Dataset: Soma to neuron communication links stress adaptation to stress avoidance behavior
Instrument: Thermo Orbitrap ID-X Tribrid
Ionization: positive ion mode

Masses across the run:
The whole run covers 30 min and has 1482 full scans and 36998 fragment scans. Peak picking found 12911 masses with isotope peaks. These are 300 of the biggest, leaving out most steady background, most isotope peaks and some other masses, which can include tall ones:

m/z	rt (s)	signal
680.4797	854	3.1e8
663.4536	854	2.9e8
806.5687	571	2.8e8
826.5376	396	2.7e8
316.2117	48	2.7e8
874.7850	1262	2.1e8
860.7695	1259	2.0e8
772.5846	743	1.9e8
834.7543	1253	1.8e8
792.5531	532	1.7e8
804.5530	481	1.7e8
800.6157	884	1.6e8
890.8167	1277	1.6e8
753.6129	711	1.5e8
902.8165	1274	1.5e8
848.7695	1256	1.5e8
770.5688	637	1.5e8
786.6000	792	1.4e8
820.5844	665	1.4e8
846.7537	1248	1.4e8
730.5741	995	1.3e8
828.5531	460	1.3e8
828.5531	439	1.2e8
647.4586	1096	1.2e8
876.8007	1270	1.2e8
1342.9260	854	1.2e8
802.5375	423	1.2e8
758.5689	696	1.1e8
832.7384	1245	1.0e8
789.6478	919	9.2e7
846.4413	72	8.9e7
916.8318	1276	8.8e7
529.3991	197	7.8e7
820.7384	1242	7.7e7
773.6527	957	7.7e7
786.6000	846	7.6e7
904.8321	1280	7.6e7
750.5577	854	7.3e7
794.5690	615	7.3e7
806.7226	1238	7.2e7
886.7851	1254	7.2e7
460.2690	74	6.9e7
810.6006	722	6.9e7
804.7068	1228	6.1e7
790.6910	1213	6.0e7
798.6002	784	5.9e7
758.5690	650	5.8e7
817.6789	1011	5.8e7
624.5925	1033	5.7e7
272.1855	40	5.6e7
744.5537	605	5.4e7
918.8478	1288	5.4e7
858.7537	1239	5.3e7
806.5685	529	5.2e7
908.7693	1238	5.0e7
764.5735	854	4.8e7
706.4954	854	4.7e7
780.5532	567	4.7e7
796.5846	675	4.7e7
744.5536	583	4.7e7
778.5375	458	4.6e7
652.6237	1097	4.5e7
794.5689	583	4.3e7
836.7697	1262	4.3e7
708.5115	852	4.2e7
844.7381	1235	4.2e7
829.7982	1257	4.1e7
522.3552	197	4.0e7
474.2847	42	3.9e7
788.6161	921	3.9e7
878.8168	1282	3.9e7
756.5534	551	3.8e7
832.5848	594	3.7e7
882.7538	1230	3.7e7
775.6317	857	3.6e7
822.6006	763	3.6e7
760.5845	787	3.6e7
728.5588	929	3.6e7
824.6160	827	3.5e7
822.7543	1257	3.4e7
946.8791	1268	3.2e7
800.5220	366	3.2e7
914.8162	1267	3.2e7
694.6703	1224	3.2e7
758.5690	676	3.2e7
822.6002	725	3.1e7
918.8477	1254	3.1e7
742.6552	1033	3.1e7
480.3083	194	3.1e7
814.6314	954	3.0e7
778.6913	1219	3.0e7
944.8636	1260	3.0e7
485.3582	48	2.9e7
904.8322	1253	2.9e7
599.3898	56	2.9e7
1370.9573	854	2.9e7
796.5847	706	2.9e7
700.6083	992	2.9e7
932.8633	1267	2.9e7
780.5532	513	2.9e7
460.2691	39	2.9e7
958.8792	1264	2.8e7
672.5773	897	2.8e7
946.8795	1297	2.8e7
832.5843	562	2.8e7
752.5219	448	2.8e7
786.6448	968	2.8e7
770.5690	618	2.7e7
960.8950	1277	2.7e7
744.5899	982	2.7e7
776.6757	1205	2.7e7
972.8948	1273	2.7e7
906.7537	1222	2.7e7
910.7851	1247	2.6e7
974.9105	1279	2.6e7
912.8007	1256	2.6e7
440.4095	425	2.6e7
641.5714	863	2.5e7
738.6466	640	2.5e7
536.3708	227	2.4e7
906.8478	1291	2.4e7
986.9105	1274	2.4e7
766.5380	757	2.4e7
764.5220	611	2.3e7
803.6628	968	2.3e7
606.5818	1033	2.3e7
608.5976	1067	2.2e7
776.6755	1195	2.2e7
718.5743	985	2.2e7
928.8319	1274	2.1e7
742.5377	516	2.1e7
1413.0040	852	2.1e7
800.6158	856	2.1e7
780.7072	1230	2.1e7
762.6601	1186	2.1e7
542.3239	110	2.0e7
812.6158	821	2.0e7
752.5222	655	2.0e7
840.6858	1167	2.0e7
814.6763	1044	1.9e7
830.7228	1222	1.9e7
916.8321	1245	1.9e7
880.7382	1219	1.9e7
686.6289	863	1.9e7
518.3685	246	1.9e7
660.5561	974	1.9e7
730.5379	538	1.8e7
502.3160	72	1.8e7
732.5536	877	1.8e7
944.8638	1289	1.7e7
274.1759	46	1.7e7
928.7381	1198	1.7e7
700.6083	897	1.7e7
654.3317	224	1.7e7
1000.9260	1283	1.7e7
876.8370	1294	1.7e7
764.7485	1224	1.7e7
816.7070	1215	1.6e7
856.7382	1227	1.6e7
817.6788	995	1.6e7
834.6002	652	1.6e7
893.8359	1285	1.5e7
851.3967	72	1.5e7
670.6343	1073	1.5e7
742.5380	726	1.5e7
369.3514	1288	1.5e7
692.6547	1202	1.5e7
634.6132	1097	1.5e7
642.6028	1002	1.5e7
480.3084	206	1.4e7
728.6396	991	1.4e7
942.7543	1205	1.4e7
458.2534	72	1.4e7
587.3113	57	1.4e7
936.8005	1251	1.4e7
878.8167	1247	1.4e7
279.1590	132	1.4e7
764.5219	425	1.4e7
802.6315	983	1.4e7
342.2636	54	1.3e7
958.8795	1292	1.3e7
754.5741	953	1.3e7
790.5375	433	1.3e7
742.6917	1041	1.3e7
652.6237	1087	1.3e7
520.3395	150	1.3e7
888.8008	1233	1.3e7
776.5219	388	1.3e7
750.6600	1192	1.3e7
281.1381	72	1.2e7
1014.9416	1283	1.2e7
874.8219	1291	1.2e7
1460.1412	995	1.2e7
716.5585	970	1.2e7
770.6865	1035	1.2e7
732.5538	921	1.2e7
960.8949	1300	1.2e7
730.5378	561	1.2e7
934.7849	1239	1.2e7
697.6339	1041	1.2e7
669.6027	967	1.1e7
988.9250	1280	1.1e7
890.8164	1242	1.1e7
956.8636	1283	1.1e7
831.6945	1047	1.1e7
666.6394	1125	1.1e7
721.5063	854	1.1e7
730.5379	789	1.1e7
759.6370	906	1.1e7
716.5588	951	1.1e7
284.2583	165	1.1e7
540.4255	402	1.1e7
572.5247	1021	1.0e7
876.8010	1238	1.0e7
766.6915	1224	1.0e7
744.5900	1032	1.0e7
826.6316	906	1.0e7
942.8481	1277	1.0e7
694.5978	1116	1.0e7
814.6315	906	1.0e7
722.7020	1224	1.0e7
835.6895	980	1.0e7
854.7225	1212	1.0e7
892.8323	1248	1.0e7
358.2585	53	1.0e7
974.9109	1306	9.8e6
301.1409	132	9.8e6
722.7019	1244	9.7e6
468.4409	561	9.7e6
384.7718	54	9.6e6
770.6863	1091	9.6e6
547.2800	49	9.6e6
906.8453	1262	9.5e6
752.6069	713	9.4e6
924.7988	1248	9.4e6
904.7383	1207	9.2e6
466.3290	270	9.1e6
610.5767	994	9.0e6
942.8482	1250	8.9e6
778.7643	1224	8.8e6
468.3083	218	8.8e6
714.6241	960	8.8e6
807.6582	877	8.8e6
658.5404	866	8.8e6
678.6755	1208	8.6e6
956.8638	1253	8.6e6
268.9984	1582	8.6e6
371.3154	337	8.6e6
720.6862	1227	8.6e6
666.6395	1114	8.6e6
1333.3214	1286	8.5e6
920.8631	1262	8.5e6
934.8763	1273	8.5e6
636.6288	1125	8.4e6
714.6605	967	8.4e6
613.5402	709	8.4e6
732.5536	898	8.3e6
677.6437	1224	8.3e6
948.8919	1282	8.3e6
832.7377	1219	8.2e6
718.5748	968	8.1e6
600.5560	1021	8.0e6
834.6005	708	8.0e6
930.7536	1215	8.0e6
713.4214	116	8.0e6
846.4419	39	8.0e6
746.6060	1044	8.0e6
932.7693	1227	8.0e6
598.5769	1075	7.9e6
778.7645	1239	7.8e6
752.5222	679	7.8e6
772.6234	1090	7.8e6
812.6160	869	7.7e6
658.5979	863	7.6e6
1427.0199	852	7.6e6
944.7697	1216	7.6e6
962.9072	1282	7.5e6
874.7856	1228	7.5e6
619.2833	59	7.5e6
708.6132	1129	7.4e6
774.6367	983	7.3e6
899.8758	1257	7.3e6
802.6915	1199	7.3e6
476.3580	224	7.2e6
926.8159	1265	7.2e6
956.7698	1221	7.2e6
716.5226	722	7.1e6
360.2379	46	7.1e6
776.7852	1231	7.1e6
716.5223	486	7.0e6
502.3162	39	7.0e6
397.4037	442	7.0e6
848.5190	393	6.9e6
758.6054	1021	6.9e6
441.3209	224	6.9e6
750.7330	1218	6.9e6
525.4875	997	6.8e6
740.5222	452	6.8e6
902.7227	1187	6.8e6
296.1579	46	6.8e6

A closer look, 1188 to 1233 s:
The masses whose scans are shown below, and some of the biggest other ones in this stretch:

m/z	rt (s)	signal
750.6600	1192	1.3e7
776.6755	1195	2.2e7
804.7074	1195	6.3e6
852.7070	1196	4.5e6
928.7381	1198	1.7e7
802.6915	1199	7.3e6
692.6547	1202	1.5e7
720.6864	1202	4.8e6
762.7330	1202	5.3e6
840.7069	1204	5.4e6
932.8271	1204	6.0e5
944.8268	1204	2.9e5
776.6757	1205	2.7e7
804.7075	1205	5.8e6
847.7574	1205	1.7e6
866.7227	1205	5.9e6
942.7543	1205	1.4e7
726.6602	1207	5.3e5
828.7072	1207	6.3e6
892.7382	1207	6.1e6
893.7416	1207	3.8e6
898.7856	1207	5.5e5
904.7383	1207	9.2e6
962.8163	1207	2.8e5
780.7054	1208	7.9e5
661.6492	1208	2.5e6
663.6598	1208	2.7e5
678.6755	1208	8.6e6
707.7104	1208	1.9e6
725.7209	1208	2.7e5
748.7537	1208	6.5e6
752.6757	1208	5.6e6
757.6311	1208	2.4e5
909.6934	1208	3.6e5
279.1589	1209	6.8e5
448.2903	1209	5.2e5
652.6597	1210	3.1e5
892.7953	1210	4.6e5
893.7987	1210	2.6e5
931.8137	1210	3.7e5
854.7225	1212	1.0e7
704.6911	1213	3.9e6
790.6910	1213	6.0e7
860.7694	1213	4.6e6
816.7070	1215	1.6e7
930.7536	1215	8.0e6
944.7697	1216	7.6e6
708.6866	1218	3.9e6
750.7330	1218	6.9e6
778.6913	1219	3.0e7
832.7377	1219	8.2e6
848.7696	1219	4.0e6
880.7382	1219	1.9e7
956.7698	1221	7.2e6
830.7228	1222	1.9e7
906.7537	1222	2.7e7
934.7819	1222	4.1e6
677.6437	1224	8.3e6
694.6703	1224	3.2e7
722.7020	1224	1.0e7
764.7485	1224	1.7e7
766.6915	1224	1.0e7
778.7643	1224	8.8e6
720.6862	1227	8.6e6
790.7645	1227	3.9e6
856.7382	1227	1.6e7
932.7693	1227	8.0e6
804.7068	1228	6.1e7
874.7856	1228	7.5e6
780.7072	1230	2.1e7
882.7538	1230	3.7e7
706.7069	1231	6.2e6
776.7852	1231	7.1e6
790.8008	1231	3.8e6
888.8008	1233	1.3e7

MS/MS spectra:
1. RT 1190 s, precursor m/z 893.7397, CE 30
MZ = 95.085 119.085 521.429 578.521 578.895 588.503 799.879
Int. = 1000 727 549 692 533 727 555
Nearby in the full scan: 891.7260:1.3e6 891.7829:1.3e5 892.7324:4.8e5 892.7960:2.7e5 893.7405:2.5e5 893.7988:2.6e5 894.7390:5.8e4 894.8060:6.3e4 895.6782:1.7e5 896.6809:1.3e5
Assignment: Best ion formula, uncertain: C57H98NO6+. The selected precursor is its M+1 isotope peak. The spectrum may be mixed.

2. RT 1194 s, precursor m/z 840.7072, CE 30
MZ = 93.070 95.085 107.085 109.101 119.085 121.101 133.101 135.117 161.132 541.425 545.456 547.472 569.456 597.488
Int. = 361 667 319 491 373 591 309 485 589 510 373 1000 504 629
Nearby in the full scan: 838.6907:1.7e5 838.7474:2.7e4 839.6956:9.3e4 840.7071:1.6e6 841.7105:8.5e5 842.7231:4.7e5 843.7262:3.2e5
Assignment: Lipid: TG 50:6 (C53H90O6, [M+NH4]+). Sum composition; the individual chains are not resolved.
Annotated peaks: 93.070 = C7H9+ | 95.085 = C7H11+ | 107.085 = C8H11+ | 109.101 = C8H13+ | 119.085 = C9H11+ | 121.101 = C9H13+ | 133.101 = C10H13+ | 135.117 = C10H15+ | 161.132 = C12H17+ | 541.425 = C35H57O4+ | 545.456 = C35H61O4+ | 547.472 = C35H63O4+ | 569.456 = C37H61O4+ | 597.488 = C39H65O4+

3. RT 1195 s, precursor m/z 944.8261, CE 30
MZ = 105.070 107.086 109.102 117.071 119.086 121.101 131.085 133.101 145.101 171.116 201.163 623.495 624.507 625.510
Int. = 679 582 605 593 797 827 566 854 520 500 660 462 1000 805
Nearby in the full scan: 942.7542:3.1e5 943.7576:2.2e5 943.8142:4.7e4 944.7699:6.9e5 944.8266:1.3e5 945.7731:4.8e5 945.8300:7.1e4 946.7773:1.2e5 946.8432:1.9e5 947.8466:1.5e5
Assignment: Best ion formula, uncertain: C59H110NO7+. A better scan would help confirm this. Estimated probability 0.74. The spectrum may be mixed.
Annotated peaks: 105.070 = C8H9+ | 107.086 = C8H11+ | 109.102 = C8H13+ | 117.071 = C9H9+ | 119.086 = C9H11+ | 121.101 = C9H13+ | 131.085 = C10H11+ | 133.101 = C10H13+ | 145.101 = C11H13+ | 171.116 = C13H15+ | 201.163 = C15H21+

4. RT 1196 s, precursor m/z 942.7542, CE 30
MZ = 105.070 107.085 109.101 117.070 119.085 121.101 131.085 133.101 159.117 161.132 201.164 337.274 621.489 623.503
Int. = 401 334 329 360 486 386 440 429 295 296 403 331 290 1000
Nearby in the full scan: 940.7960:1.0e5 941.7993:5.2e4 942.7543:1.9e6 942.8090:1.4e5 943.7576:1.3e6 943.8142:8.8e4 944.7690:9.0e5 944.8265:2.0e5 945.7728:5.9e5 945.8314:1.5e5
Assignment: Composition C61H100NO6+; not identified further. Estimated probability 1.00.
Annotated peaks: 105.070 = C8H9+ | 107.085 = C8H11+ | 109.101 = C8H13+ | 117.070 = C9H9+ | 119.085 = C9H11+ | 121.101 = C9H13+ | 131.085 = C10H11+ | 133.101 = C10H13+ | 159.117 = C12H15+ | 161.132 = C12H17+ | 201.164 = C15H21+ | 337.274 = C21H37O3+ | 621.489 = C44H63NO+• | 623.503 = C41H67O4+

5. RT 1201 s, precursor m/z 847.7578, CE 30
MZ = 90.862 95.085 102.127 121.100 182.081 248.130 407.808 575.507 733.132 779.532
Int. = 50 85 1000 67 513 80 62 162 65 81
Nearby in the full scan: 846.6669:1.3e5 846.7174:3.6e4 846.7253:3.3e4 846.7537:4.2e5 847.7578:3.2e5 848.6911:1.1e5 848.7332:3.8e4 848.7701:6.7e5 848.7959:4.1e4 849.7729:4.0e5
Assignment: Best ion formula, uncertain: C53H100NO6+. The selected precursor is its M+1 isotope peak. Estimated probability 0.83.

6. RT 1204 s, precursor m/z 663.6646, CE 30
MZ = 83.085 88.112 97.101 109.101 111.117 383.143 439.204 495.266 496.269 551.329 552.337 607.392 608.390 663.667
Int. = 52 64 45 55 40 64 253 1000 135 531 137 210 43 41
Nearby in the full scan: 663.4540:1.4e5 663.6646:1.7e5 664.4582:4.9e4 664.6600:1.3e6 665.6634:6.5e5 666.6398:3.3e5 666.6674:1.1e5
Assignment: Best ion formula, uncertain: C44H87O3+. This ion alone may not settle the call. Some main peaks are unassigned, so the spectrum may be mixed. The spectrum may be mixed.

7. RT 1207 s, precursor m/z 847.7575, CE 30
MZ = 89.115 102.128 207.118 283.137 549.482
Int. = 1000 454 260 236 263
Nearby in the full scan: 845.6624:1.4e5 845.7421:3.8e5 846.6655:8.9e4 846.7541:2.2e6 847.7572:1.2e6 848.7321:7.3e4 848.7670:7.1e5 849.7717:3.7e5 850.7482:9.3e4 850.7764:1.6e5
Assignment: Best ion formula, uncertain: C53H100NO6+. The selected precursor is its M+1 isotope peak.

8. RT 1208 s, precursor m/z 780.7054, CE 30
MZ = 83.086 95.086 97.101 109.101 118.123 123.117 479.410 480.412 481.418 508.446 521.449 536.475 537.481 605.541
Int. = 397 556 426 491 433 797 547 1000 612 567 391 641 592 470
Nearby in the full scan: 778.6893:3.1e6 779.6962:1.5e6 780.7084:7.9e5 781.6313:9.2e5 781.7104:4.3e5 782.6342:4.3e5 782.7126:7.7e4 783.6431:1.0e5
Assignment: Best ion formula, uncertain: C48H94NO6+.

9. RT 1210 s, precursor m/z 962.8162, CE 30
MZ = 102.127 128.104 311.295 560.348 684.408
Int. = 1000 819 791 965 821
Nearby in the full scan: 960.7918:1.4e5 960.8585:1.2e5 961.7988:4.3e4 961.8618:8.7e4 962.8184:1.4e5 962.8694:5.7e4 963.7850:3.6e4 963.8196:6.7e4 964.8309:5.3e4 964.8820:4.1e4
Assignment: Best ion formula, uncertain: C62H108NO6+. A better scan would help confirm this. Some main peaks are unassigned, so the spectrum may be mixed.

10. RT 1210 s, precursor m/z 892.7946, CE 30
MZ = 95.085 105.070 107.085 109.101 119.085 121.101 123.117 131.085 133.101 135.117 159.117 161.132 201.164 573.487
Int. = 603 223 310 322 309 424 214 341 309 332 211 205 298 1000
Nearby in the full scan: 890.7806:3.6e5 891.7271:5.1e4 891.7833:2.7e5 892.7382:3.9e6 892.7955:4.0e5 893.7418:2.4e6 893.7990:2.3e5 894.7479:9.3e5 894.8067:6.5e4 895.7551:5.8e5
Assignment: Best ion formula, uncertain: C55H106NO7+. A better scan would help confirm this. Estimated probability 0.73. The spectrum may be mixed.
Annotated peaks: 95.085 = C7H11+ | 105.070 = C8H9+ | 107.085 = C8H11+ | 109.101 = C8H13+ | 119.085 = C9H11+ | 121.101 = C9H13+ | 123.117 = C9H15+ | 131.085 = C10H11+ | 133.101 = C10H13+ | 135.117 = C10H15+ | 159.117 = C12H15+ | 161.132 = C12H17+ | 201.164 = C15H21+

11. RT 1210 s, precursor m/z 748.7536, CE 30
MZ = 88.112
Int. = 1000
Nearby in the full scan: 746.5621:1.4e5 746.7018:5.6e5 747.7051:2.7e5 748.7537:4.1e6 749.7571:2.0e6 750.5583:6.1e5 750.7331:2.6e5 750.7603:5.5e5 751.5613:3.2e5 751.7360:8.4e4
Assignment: Best ion formula, uncertain: C49H98NO3+. A better scan would help confirm this. Estimated probability 0.71.
Annotated peaks: 88.112 = C5H14N+

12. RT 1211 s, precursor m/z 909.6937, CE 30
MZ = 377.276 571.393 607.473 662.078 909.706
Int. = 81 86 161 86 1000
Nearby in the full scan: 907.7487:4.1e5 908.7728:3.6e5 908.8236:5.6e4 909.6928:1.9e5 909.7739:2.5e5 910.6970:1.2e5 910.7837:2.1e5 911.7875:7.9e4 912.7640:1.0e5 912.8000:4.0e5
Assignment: Composition C58H94NaO6+; not identified further. This ion alone may not settle the call. The spectrum may be mixed.

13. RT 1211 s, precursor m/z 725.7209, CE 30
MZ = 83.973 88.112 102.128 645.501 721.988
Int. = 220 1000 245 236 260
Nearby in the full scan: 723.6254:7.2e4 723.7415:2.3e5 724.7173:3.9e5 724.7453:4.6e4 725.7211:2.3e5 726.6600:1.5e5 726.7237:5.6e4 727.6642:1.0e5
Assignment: Best ion formula, uncertain: C46H94NO4+. The selected precursor is its M+1 isotope peak. Estimated probability 0.89.

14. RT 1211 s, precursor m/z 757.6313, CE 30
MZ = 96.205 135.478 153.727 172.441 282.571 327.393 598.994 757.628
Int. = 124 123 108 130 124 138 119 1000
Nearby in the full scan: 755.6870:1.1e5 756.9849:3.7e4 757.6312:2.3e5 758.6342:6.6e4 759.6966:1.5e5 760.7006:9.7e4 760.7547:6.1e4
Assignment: Composition C46H86NaO6+; not identified further. This ion alone may not settle the call.

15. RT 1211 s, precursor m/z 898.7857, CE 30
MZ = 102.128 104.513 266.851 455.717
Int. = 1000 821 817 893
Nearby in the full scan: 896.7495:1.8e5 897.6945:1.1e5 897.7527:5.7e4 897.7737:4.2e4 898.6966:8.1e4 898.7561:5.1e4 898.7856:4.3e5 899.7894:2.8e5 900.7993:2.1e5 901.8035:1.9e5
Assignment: Composition C57H104NO6+; not identified further. Some main peaks are unassigned, so the spectrum may be mixed.

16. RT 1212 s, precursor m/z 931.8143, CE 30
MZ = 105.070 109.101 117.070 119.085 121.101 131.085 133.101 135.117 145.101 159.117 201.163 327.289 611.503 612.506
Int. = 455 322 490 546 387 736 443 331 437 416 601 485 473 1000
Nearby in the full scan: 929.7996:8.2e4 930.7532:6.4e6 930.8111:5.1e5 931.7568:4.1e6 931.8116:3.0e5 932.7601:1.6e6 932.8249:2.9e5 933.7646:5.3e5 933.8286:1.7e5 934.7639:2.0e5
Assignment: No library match. Formula: undetermined. By mass alone: 159.117 C12H15+, 145.101 C11H13+, 135.117 C10H15+, 133.101 C10H13+, 131.085 C10H11+, 121.101 C9H13+, 119.085 C9H11+, 117.070 C9H9+, 109.101 C8H13+, 105.070 C8H9+. The spectrum may be mixed.

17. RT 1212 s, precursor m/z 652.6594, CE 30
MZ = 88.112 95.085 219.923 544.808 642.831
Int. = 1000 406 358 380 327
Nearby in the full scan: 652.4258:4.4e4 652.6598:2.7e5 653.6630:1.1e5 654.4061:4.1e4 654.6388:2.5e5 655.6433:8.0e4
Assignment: Best ion formula, uncertain: C42H86NO3+. A better scan would help confirm this. Estimated probability 0.83.
Annotated peaks: 95.085 = C7H11+

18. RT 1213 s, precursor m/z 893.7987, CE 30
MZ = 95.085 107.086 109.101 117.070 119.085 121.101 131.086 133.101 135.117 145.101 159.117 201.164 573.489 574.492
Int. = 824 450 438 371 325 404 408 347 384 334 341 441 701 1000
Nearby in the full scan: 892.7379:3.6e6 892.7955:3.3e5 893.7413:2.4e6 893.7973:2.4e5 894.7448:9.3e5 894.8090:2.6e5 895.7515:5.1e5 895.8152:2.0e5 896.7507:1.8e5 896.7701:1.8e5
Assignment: Best ion formula, uncertain: C55H106NO7+. The selected precursor is its M+1 isotope peak. Estimated probability 0.73. The spectrum may be mixed.

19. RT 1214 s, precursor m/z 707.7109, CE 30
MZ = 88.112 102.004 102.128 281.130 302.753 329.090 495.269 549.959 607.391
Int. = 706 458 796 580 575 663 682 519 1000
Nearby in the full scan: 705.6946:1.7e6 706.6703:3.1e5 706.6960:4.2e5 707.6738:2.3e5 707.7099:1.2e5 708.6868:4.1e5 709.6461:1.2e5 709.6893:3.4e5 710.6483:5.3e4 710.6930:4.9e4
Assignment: Best ion formula, uncertain: C46H92NO3+. The selected precursor is its M+1 isotope peak. The spectrum may be mixed.

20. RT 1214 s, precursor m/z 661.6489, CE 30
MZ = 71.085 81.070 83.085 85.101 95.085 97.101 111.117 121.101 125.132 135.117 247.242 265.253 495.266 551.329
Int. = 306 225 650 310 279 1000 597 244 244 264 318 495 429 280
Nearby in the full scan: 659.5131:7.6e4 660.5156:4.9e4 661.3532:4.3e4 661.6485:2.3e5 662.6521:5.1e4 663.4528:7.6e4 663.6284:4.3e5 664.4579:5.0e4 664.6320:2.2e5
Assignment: Composition C44H85O3+; not identified further. This ion alone may not settle the call. Estimated probability 0.95.
Annotated peaks: 71.085 = C5H11+ | 81.070 = C6H9+ | 83.085 = C6H11+ | 85.101 = C6H13+ | 95.085 = C7H11+ | 97.101 = C7H13+ | 111.117 = C8H15+ | 121.101 = C9H13+ | 125.132 = C9H17+ | 135.117 = C10H15+ | 247.242 = C18H31+ | 265.253 = C18H33O+

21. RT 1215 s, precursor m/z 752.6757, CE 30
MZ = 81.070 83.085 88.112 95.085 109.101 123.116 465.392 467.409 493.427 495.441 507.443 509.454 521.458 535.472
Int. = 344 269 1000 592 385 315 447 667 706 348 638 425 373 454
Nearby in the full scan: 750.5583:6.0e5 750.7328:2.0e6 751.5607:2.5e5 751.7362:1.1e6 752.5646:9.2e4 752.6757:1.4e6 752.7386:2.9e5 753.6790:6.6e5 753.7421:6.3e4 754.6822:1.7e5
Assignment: Composition C46H90NO6+; not identified further. Estimated probability 1.00. Likely class: Glycerolipids.
Annotated peaks: 81.070 = C6H9+ | 83.085 = C6H11+ | 95.085 = C7H11+ | 109.101 = C8H13+ | 123.116 = C9H15+ | 465.392 = C29H53O4+ | 467.409 = C29H55O4+ | 495.441 = C31H59O4+ | 535.472 = C34H63O4+

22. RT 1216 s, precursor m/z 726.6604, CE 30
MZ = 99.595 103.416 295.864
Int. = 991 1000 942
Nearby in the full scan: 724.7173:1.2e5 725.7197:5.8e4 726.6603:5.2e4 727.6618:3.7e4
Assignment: Composition C44H88NO6+; not identified further. A better scan would help confirm this. Some main peaks are unassigned, so the spectrum may be mixed.

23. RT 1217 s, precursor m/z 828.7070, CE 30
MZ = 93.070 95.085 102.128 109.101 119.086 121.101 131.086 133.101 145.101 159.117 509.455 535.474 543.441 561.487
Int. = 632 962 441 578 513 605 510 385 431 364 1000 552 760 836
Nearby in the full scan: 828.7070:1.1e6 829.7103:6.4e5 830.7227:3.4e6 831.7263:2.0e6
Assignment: Composition C52H94NO6+; not identified further. Estimated probability 1.00. Likely class: Glycerolipids.
Annotated peaks: 93.070 = C7H9+ | 95.085 = C7H11+ | 109.101 = C8H13+ | 119.086 = C9H11+ | 121.101 = C9H13+ | 131.086 = C10H11+ | 133.101 = C10H13+ | 145.101 = C11H13+ | 159.117 = C12H15+ | 509.455 = C32H61O4+ | 535.474 = C37H61NO+• | 543.441 = C35H59O4+ | 561.487 = C36H65O4+

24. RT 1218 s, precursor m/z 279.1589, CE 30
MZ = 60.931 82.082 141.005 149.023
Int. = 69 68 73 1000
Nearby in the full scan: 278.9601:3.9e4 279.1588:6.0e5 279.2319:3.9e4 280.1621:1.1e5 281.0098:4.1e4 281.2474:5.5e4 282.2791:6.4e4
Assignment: Composition C16H23O4+; not identified further. Estimated probability 0.91.
Chance of each structure for C16H22O4 [M+H]+: 0.26 Dibutyl phthalate, CCCCOC(=O)c1ccccc1C(=O)OCCCC | 0.05 Octyl hydrogen phthalate, CCCCCCCCOC(=O)c1ccccc1C(=O)O | 0.04 Diisobutyl phthalate, CC(C)COC(=O)c1ccccc1C(=O)OCC(C)C | 0.65 none of these
Annotated peaks: 149.023 = C8H5O3+ loss of C8H18O

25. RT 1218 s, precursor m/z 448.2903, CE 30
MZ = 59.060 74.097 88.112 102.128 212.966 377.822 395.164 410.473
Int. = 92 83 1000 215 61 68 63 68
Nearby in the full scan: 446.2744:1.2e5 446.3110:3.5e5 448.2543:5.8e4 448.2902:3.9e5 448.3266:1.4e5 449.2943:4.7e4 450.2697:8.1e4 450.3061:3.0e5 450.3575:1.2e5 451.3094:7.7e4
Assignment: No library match. Formula: undetermined. By mass alone: 102.128 C6H16N+, 88.112 C5H14N+, 74.097 C4H12N+, 59.060 C2H7N2+.

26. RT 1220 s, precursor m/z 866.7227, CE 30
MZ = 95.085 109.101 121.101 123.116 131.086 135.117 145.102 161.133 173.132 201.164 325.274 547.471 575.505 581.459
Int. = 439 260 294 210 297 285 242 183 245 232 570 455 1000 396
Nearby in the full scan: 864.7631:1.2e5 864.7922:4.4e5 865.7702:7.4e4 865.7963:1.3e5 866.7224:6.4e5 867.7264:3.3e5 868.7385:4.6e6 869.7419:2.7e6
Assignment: Composition C55H96NO6+; not identified further. Estimated probability 0.98.
Annotated peaks: 95.085 = C7H11+ | 109.101 = C8H13+ | 121.101 = C9H13+ | 123.116 = C9H15+ | 131.086 = C10H11+ | 135.117 = C10H15+ | 161.133 = C12H17+ | 173.132 = C13H17+ | 201.164 = C15H21+ | 325.274 = C20H37O3+ | 547.471 = C35H63O4+ | 575.505 = C40H65NO+•

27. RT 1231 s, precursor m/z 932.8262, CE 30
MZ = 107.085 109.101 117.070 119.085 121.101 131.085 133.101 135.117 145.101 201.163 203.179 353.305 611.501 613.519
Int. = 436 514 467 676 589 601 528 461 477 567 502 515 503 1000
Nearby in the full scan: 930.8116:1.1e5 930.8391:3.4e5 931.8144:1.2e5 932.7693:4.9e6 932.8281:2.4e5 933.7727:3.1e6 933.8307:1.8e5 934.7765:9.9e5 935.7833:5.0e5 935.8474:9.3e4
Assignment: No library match. Formula: undetermined. By mass alone: 145.101 C11H13+, 133.101 C10H13+, 131.085 C10H11+, 121.101 C9H13+, 119.085 C9H11+, 117.070 C9H9+, 109.101 C8H13+, 107.085 C8H11+. The spectrum may be mixed.

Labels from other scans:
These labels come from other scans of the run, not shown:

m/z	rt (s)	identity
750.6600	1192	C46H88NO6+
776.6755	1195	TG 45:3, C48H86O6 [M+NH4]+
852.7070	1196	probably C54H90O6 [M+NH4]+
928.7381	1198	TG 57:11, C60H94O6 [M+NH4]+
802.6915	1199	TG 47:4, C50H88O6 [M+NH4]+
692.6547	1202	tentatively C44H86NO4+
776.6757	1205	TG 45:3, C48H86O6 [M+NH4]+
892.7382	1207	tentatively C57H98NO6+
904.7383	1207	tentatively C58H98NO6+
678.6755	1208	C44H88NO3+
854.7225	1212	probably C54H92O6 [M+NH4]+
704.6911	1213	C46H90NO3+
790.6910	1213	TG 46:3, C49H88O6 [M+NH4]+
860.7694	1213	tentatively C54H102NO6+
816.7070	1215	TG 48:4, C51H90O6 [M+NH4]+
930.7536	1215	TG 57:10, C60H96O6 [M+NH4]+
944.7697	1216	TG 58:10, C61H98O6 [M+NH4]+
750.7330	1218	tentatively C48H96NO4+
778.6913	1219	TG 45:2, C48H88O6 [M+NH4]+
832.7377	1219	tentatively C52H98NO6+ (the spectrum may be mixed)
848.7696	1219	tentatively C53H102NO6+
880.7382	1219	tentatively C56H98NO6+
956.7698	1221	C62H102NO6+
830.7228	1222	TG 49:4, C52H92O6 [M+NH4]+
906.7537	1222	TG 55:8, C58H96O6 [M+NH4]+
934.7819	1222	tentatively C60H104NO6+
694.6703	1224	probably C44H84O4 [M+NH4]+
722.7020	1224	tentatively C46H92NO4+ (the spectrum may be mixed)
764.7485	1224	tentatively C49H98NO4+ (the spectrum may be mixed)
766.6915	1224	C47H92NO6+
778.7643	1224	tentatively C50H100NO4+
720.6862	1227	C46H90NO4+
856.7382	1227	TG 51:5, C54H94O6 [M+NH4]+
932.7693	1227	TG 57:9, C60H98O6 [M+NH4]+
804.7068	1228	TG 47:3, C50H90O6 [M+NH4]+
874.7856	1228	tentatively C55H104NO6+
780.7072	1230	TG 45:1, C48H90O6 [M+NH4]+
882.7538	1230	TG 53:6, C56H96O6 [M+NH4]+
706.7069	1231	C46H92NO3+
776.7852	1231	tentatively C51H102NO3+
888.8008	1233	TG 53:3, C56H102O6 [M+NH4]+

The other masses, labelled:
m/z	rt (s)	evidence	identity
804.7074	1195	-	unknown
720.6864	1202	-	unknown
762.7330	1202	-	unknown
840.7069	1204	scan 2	TG 50:6, C53H90O6 [M+NH4]+
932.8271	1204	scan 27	unknown
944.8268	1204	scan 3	tentatively C59H110NO7+ (the spectrum may be mixed)
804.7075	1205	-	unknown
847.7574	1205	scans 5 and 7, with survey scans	probably an isotope peak of 846.7542
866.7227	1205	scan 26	C55H96NO6+
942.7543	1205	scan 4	C61H100NO6+
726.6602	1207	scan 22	probably C44H88NO6+ (the spectrum may be mixed)
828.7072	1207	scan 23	C52H94NO6+
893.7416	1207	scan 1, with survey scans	probably an isotope peak of 892.7382
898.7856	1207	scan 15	probably C57H104NO6+ (the spectrum may be mixed)
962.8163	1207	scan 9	tentatively C62H108NO6+ (the spectrum may be mixed)
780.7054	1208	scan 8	tentatively C48H94NO6+
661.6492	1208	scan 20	probably C44H85O3+
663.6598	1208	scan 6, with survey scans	probably an isotope peak of 661.6492, and not the ion that its scan alone suggests
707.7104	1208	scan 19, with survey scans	probably an isotope peak of 706.7070
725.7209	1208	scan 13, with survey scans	probably an isotope peak of 724.7175
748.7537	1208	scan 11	tentatively C49H98NO3+
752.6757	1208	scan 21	C46H90NO6+
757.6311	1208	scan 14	probably C46H86NaO6+
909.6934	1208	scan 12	probably C58H94NaO6+ (the spectrum may be mixed)
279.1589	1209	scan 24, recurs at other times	C16H23O4+ (perhaps background, or a peak's tail)
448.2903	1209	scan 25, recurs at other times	unknown (perhaps background, or a peak's tail)
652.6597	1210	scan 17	tentatively C42H86NO3+
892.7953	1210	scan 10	tentatively C55H106NO7+ (the spectrum may be mixed)
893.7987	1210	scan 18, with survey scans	probably an isotope peak of 892.7953
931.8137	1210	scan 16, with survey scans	probably an isotope peak of 930.8105
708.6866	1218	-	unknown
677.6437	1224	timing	probably [M+H]+ of the molecule that gives 694.6703 (C44H84O4)
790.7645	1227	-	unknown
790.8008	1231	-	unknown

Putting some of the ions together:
- At 1224 s, 2 masses probably come from one molecule, C44H84O4: 694.6703 [M+NH4]+ and 677.6437 [M+H]+.